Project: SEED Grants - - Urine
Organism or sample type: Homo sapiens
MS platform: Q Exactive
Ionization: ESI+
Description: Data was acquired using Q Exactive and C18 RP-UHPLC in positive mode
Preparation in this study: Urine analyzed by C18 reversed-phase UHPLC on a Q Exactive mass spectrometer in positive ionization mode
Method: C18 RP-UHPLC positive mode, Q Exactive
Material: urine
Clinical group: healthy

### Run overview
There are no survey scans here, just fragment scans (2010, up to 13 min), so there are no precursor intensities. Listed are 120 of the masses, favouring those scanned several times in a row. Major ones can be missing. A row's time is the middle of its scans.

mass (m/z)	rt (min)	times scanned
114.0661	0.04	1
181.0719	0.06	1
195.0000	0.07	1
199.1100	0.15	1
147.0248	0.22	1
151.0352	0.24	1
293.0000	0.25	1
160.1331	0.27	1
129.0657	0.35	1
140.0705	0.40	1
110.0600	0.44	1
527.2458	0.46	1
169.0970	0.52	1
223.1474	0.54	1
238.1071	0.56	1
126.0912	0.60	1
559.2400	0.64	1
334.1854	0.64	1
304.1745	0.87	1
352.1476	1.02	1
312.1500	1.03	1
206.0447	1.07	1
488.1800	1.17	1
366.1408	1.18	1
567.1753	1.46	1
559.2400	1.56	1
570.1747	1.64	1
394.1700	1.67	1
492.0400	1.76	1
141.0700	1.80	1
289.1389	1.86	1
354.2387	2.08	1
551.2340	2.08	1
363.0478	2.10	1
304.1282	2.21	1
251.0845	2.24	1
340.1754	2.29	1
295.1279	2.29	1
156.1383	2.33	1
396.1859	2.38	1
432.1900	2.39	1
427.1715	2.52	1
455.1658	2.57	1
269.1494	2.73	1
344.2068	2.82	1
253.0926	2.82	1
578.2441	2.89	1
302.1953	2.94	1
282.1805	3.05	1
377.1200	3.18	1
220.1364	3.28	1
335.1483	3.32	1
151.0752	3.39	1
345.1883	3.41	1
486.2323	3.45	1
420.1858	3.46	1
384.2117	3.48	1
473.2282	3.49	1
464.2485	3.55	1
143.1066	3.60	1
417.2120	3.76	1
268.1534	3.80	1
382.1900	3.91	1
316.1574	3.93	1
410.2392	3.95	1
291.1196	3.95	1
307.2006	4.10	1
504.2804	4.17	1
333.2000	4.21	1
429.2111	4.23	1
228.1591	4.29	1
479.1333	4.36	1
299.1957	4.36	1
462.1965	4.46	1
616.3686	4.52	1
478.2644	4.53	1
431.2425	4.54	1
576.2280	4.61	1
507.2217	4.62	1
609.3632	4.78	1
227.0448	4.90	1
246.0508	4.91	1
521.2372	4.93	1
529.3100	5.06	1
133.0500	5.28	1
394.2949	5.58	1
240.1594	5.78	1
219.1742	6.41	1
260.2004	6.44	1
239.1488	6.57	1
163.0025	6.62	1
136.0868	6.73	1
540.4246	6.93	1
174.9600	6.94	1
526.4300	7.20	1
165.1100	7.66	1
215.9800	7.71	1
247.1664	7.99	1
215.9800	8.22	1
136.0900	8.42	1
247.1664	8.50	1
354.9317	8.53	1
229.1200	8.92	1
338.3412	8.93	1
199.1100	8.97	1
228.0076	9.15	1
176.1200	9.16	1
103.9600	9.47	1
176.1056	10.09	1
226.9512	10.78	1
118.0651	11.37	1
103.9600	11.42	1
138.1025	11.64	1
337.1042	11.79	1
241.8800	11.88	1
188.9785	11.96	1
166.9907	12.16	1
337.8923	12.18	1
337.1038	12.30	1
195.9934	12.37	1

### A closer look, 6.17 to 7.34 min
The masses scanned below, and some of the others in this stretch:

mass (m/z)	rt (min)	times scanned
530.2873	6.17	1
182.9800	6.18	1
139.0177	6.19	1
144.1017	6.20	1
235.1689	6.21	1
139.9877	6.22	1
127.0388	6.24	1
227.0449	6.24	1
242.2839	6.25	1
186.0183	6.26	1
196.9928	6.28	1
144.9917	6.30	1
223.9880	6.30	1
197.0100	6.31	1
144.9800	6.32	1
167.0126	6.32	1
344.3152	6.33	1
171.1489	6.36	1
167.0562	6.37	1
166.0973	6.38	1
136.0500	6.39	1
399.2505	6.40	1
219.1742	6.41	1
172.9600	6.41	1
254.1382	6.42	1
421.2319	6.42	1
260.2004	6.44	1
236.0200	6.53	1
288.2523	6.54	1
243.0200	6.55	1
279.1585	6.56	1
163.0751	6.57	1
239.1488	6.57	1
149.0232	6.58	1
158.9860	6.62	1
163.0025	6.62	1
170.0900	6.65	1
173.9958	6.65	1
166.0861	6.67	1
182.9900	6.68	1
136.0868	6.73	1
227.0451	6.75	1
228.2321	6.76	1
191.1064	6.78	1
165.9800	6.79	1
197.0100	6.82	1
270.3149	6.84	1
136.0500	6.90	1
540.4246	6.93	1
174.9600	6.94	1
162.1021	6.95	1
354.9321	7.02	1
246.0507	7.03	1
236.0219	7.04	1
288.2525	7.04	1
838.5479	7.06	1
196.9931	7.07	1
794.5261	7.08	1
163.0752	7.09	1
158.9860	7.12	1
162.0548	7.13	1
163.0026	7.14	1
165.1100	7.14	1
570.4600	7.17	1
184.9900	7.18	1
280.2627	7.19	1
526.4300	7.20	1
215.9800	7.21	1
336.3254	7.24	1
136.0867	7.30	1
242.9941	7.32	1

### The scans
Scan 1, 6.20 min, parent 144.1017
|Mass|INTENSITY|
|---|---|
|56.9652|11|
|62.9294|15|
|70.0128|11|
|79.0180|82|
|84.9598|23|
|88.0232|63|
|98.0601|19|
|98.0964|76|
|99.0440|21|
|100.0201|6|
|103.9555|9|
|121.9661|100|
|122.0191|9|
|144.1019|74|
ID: Composition C7H14NO2+; not identified further.

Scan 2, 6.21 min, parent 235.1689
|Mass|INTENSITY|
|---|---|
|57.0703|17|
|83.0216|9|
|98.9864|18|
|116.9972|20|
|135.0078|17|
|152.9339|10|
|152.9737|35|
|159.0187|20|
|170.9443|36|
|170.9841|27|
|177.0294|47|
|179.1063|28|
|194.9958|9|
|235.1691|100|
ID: Tentative composition C15H23O2+. Some main peaks are unassigned, so the spectrum may be mixed.

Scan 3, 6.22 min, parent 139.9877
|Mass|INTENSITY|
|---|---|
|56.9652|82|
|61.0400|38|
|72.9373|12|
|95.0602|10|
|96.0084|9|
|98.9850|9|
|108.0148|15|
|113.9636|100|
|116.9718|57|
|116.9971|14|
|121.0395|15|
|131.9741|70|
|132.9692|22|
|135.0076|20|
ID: Reads as inorganic or metal-containing ion. A better scan would help confirm this.

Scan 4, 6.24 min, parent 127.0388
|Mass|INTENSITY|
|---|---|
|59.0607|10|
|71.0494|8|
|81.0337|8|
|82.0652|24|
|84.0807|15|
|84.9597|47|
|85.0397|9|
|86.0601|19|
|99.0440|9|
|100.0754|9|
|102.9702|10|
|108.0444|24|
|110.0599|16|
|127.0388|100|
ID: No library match. No formula scored well. Losses from the precursor: CO to 99.0440, CH2O2 to 81.0337. Small ions: 99.0440 C5H7O2+, 85.0397 C3H5N2O+, 81.0337 C5H5O+, 71.0494 C4H7O+.

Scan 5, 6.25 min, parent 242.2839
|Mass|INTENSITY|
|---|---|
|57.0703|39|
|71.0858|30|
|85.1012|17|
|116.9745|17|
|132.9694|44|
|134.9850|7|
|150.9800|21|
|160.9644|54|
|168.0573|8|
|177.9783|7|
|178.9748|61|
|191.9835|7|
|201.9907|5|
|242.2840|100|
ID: Composition C16H36N+; not identified further. Some main peaks are unassigned, so the spectrum may be mixed.

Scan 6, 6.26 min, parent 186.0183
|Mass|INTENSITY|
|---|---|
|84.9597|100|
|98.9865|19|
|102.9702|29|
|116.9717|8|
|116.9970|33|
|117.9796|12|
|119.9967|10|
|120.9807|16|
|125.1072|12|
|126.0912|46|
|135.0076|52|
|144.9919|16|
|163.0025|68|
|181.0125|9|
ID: Reads as inorganic or metal-containing ion. A better scan would help confirm this.

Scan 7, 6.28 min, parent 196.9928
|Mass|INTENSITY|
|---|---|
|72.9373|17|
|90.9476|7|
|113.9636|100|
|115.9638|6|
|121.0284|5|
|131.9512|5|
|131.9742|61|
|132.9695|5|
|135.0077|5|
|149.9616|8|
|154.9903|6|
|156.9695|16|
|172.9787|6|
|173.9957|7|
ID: Reads as inorganic or metal-containing ion.

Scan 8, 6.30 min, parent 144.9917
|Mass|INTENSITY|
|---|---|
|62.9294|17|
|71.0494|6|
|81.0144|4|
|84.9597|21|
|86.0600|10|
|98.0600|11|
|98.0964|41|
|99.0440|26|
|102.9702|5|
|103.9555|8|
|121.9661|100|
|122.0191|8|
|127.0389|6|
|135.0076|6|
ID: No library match. No formula scored well.

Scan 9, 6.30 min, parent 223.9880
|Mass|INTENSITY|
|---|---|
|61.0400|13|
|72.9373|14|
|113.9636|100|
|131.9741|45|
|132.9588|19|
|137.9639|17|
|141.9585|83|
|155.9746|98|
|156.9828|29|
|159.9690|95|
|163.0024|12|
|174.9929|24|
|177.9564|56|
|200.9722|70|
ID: Reads as inorganic or metal-containing ion.

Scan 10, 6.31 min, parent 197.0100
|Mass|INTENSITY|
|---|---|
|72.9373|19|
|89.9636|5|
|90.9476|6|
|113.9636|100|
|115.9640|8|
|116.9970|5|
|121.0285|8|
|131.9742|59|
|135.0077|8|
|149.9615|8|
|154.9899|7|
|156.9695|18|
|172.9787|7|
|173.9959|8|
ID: Reads as inorganic or metal-containing ion.

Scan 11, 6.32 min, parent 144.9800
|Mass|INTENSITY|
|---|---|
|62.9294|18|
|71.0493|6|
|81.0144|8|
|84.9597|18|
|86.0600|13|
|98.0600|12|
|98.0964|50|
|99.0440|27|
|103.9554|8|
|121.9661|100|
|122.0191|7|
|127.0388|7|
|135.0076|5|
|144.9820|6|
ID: Reads as inorganic or metal-containing ion. A better scan would help confirm this.

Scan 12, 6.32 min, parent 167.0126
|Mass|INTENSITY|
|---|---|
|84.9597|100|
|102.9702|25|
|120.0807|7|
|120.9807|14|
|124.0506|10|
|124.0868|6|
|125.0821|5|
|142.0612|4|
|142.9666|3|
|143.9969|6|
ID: Reads as inorganic or metal-containing ion. A better scan would help confirm this.

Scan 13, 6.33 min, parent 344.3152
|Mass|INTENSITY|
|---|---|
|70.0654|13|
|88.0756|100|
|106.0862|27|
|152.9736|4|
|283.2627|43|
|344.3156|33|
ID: [M+H]+ of C20H41NO3; a weak lead is N,N-bis(2-hydroxyethyl)hexadecanamide, CCCCCCCCCCCCCCCC(=O)N(CCO)CCO or something close to it.
Fragment ions:
- 344.3156 C20H42NO3+ precursor
- 283.2627 C18H35O2+ loss of C2H7NO
- 106.0862 C4H12NO2+
- 88.0756 C4H10NO+
- 70.0654 C4H8N+

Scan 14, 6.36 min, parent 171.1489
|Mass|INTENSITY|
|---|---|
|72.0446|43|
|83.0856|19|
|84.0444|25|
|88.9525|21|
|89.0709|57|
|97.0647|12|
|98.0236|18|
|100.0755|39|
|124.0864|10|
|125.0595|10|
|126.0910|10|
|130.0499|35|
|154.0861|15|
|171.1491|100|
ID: [M+H]+ of C9H18N2O; a weak lead is 3-Cyclohexyl-1,1-dimethylurea, CN(C)C(=O)NC1CCCCC1 or something close to it.
Fragment ions:
- 171.1491 C9H19N2O+ precursor
- 126.0910 C7H12NO+ loss of C2H7N
- 100.0755 C5H10NO+ loss of C4H9N
- 97.0647 C6H9O+ loss of C3H10N2
- 89.0709 C3H9N2O+ loss of C6H10
- 84.0444 C4H6NO+ loss of C5H13N
- 83.0856 C6H11+ loss of C3H8N2O
- 72.0446 C3H6NO+ loss of C6H13N
Chance of each structure for C9H18N2O [M+H]+:
- 3-Cyclohexyl-1,1-dimethylurea, CN(C)C(=O)NC1CCCCC1: 0.43
- something else: 0.57

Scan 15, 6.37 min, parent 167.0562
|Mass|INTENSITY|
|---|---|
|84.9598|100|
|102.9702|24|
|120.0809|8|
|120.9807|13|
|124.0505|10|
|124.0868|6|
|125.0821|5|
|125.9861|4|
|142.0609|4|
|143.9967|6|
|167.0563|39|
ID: Ion C6H7N4O2+, likely [M+H]+ of C6H6N4O2; structure open. Some main peaks are unassigned, so the spectrum may be mixed.

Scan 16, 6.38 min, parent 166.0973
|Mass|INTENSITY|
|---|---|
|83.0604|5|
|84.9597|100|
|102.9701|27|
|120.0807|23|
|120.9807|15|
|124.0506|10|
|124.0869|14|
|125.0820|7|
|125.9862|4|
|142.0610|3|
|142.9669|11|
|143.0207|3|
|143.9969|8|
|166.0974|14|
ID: Tentative composition C8H12N3O+. A better scan would help confirm this. Some main peaks are unassigned, so the spectrum may be mixed.

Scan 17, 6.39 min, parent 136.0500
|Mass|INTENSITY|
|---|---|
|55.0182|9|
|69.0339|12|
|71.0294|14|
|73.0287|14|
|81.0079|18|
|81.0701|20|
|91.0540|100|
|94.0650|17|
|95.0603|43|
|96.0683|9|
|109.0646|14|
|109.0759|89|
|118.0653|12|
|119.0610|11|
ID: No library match. No formula scored well. Small ions: 91.0540 C7H7+, 81.0701 C6H9+, 73.0287 C3H5O2+, 69.0339 C4H5O+, 55.0182 C3H3O+. Possible markers: 91.0540 (benzyl or tropylium).

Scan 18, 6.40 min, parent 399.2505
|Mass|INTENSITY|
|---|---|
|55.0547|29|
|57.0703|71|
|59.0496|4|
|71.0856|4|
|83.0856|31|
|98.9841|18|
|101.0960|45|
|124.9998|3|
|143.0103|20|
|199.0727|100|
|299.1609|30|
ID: Best structure, with high confidence: Tri(butoxyethyl)phosphate, CCCCOCCOP(=O)(OCCOCCCC)OCCOCCCC (C18H39O7P, [M+H]+).
Fragment ions:
- 299.1609 C12H28O6P+ (piece *OP(=O)(OCCOCCCC)OCCOCCCC)
- 199.0727 C6H16O5P+
- 143.0103 C2H8O5P+
- 101.0960 C6H13O+ (piece *CCOCCCC)
- 98.9841 H4O4P+
- 83.0856 C6H11+
- 71.0856 C5H11+
- 57.0703 C4H9+ (piece *CCCC)
- 55.0547 C4H7+
Chance of each structure for C18H39O7P [M+H]+:
- Tri(butoxyethyl)phosphate, CCCCOCCOP(=O)(OCCOCCCC)OCCOCCCC: 0.97
- something else: 0.03

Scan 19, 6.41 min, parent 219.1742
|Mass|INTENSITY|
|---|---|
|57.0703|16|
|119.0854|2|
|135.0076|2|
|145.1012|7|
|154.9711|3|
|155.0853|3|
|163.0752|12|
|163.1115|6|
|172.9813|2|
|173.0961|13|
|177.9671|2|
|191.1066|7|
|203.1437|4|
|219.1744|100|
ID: Composition C15H23O+; not identified further. A better scan would help confirm this.

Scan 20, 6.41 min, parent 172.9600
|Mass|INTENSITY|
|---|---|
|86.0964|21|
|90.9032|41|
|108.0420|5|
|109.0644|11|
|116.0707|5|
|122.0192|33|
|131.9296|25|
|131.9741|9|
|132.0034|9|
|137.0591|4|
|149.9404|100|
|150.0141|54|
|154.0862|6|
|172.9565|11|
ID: Reads as inorganic or metal-containing ion. A better scan would help confirm this.

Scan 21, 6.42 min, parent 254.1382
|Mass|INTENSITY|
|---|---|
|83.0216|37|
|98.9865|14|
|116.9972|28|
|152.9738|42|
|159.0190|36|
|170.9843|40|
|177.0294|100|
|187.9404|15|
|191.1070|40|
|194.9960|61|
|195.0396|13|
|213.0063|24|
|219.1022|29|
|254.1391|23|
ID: Probably not a sample metabolite as such: calcium adduct ion, CaC7H24N3O4+.

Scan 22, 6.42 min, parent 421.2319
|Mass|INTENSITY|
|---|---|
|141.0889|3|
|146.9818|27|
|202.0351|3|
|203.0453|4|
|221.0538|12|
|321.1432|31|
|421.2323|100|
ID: Elutes with scan 18, and the two masses fit one molecule, C18H39O7P, as [M+H]+ there and [M+Na]+ here. That would make the ion C18H39NaO7P+.
Fragment ions:
- 421.2323 C18H39NaO7P+ precursor
- 321.1432 C12H27NaO6P+ loss of C6H12O
- 221.0538 C6H15NaO5P+
- 203.0453 C6H13NaO4P+
- 146.9818 C2H5NaO4P+
- 141.0889 C6H14NaO2+
Chance of each structure for C18H39O7P [M+Na]+:
- Tri(butoxyethyl)phosphate, CCCCOCCOP(=O)(OCCOCCCC)OCCOCCCC: 0.17
- something else: 0.83

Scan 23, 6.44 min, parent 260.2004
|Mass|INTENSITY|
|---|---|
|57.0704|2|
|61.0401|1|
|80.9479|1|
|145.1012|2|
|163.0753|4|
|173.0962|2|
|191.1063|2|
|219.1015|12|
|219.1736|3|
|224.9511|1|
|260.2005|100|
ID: Tentative composition C17H26NO+. This ion alone may not settle the call.

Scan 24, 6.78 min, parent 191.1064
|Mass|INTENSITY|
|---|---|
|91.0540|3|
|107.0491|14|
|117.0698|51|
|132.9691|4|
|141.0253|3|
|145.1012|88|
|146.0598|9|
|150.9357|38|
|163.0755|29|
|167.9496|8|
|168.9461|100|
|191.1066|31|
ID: Composition C12H15O2+; not identified further.
Fragment ions:
- 191.1066 C12H15O2+ precursor
- 163.0755 C10H11O2+ loss of C2H4
- 145.1012 C11H13+ loss of CH2O2
- 117.0698 C9H9+ loss of C3H6O2
- 107.0491 C7H7O+ loss of C5H8O

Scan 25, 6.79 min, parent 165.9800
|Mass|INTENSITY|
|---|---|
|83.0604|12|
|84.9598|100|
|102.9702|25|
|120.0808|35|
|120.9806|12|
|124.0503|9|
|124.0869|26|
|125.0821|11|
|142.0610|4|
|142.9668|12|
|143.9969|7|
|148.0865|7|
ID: Reads as inorganic or metal-containing ion.

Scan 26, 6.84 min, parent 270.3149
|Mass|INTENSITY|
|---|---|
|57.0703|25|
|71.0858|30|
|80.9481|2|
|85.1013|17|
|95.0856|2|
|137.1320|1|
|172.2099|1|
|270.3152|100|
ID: Composition C18H40N+; not identified further.
Fragment ions:
- 270.3152 C18H40N+ precursor
- 85.1013 C6H13+ loss of C12H27N
- 71.0858 C5H11+ loss of C13H29N
- 57.0703 C4H9+

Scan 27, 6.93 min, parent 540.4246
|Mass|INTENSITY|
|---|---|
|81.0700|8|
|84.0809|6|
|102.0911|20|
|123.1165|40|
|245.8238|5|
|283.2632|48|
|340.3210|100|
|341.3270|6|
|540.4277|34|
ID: Composition C31H58NO6+; not identified further.
Fragment ions:
- 540.4277 C31H58NO6+ precursor
- 340.3210 C21H42NO2+
- 283.2632 C18H35O2+
- 123.1165 C9H15+
- 102.0911 C5H12NO+
- 84.0809 C5H10N+
- 81.0700 C6H9+

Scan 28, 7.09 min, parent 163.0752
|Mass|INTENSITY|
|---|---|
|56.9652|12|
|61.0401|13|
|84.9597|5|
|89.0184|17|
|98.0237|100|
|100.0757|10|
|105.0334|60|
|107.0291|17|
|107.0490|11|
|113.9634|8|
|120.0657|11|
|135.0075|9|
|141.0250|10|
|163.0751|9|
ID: Tentative composition C10H11O2+.

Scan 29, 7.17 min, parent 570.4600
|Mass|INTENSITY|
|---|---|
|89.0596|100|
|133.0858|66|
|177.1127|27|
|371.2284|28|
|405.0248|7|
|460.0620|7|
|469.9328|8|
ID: Ion C29H64NO9+, likely [M+NH4]+ of C29H60O9; structure open.
Fragment ions:
- 371.2284 C16H35O9+ loss of C13H29N
- 177.1127 C8H17O4+
- 133.0858 C6H13O3+
- 89.0596 C4H9O2+
Chance of each structure for C29H60O9 [M+NH4]+:
- CCCCCCCCCCCC(C)OCCOCCOCCOCCOCCOCCOCCOCCO: 0.26
- CCCCCCCCCCCCCOCCOCCOCCOCCOCCOCCOCCOCCO: 0.14
- CCCCCCCCCCC(CC)OCCOCCOCCOCCOCCOCCOCCOCCO (in silico): 0.04
- CCCCCCC(CCCCCC)OCCOCCOCCOCCOCCOCCOCCOCCO (in silico): 0.03
- something else: 0.53

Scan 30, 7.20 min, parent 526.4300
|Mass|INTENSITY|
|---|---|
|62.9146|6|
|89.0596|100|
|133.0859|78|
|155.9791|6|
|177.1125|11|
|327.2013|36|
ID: Ion C27H60NO8+, likely [M+NH4]+ of C27H56O8; structure open.
Fragment ions:
- 327.2013 C14H31O8+ loss of C13H29N
Chance of each structure for C27H56O8 [M+NH4]+:
- CCCCCCCCCCCCCOCCOCCOCCOCCOCCOCCOCCO: 0.19
- CCCCCCCCCCCC(C)OCCOCCOCCOCCOCCOCCOCCO (in silico): 0.10
- something else: 0.71

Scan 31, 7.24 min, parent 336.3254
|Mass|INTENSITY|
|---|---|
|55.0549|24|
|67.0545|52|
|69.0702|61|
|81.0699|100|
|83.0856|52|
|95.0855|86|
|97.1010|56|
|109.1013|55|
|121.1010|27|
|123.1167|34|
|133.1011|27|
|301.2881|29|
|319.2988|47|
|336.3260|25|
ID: Composition C22H42NO+; not identified further.
Fragment ions:
- 336.3260 C22H42NO+ precursor
- 319.2988 C22H39O+ loss of NH3
- 301.2881 C22H37+ loss of H2O + NH3
- 133.1011 C10H13+
- 123.1167 C9H15+
- 121.1010 C9H13+
- 109.1013 C8H13+
- 97.1010 C7H13+
- 95.0855 C7H11+
- 83.0856 C6H11+
- 81.0699 C6H9+
- 69.0702 C5H9+
- 67.0545 C5H7+
- 55.0549 C4H7+

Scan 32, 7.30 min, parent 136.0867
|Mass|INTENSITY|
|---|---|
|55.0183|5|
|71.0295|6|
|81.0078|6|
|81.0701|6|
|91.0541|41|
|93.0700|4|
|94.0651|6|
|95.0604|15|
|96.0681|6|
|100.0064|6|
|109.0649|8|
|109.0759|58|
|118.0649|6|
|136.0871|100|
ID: Composition C7H10N3+; not identified further.
Fragment ions:
- 136.0871 C7H10N3+ precursor
- 109.0759 C6H9N2+ loss of HCN
- 95.0604 C5H7N2+ loss of C2H3N
- 94.0651 C6H8N+ loss of CH2N2
- 81.0701 C6H9+ loss of CHN3

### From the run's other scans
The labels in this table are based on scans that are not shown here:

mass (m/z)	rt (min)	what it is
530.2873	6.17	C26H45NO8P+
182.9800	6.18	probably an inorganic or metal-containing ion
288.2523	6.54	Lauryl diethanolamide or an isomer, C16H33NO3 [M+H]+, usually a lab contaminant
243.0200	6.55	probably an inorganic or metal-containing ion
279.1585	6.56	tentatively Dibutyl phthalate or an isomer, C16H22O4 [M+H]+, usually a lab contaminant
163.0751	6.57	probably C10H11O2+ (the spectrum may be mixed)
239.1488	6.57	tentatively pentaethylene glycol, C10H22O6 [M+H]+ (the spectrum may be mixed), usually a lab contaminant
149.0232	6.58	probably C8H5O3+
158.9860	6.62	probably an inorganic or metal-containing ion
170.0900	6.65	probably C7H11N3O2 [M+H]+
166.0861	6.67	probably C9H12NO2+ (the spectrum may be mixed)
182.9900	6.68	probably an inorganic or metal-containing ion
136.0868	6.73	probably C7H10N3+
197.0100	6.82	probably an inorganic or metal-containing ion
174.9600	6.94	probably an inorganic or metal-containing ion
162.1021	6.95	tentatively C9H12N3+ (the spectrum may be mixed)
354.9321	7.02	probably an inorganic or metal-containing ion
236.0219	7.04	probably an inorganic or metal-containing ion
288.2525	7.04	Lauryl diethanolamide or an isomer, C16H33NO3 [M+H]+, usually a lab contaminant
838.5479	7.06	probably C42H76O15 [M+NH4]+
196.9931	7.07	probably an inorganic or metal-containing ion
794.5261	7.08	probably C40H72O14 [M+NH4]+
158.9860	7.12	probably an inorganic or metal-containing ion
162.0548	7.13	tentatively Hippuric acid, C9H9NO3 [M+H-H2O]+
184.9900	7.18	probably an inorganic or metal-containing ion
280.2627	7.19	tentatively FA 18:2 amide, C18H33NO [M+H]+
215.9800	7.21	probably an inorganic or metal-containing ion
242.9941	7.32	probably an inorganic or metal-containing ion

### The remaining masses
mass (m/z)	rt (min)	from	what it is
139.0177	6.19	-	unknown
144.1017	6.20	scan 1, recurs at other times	probably C7H14NO2+ (perhaps background, or a peak's tail)
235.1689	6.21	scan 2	tentatively C15H23O2+ (the spectrum may be mixed)
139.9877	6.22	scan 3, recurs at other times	probably an inorganic or metal-containing ion (perhaps background, or a peak's tail)
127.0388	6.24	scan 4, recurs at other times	unknown (perhaps background, or a peak's tail)
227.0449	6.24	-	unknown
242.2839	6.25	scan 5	probably C16H36N+ (the spectrum may be mixed)
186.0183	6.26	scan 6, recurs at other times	probably an inorganic or metal-containing ion (perhaps background, or a peak's tail)
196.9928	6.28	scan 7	probably an inorganic or metal-containing ion
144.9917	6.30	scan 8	unknown
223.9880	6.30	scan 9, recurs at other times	probably an inorganic or metal-containing ion (perhaps background, or a peak's tail)
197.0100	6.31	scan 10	probably an inorganic or metal-containing ion
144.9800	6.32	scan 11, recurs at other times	probably an inorganic or metal-containing ion (perhaps background, or a peak's tail)
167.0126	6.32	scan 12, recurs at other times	probably an inorganic or metal-containing ion (perhaps background, or a peak's tail)
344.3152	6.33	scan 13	tentatively N,N-bis(2-hydroxyethyl)hexadecanamide or an isomer, C20H41NO3 [M+H]+, usually a lab contaminant
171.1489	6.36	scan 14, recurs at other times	tentatively 3-Cyclohexyl-1,1-dimethylurea or an isomer, C9H18N2O [M+H]+ (perhaps background, or a peak's tail)
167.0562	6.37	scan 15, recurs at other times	probably C6H6N4O2 [M+H]+ (the spectrum may be mixed) (perhaps background, or a peak's tail)
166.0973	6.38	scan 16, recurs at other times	tentatively C8H12N3O+ (the spectrum may be mixed) (perhaps background, or a peak's tail)
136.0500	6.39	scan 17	unknown
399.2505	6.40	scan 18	Tri(butoxyethyl)phosphate, C18H39O7P [M+H]+, usually a lab contaminant
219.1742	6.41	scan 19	probably C15H23O+
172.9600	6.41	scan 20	probably an inorganic or metal-containing ion
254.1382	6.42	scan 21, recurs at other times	probably a calcium adduct ion (perhaps background, or a peak's tail)
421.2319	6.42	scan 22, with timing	probably [M+Na]+ of the molecule that gives 399.2505 (Tri(butoxyethyl)phosphate), usually a lab contaminant
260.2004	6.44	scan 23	tentatively C17H26NO+
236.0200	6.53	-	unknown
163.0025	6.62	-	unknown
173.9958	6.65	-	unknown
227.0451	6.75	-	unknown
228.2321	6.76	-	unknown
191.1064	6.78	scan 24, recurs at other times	C12H15O2+ (perhaps background, or a peak's tail)
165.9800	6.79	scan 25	probably an inorganic or metal-containing ion
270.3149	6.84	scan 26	C18H40N+
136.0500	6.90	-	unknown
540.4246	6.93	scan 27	C31H58NO6+
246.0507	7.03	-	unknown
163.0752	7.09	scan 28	tentatively C10H11O2+
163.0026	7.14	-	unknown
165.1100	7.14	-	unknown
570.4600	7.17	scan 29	probably C29H60O9 [M+NH4]+
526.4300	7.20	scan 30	probably C27H56O8 [M+NH4]+
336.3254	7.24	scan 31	C22H42NO+
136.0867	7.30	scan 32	C7H10N3+

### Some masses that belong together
- At 6.40 min, 2 masses probably come from one molecule, Tri(butoxyethyl)phosphate (C18H39O7P), usually a lab contaminant: 399.2505 [M+H]+ and 421.2319 [M+Na]+.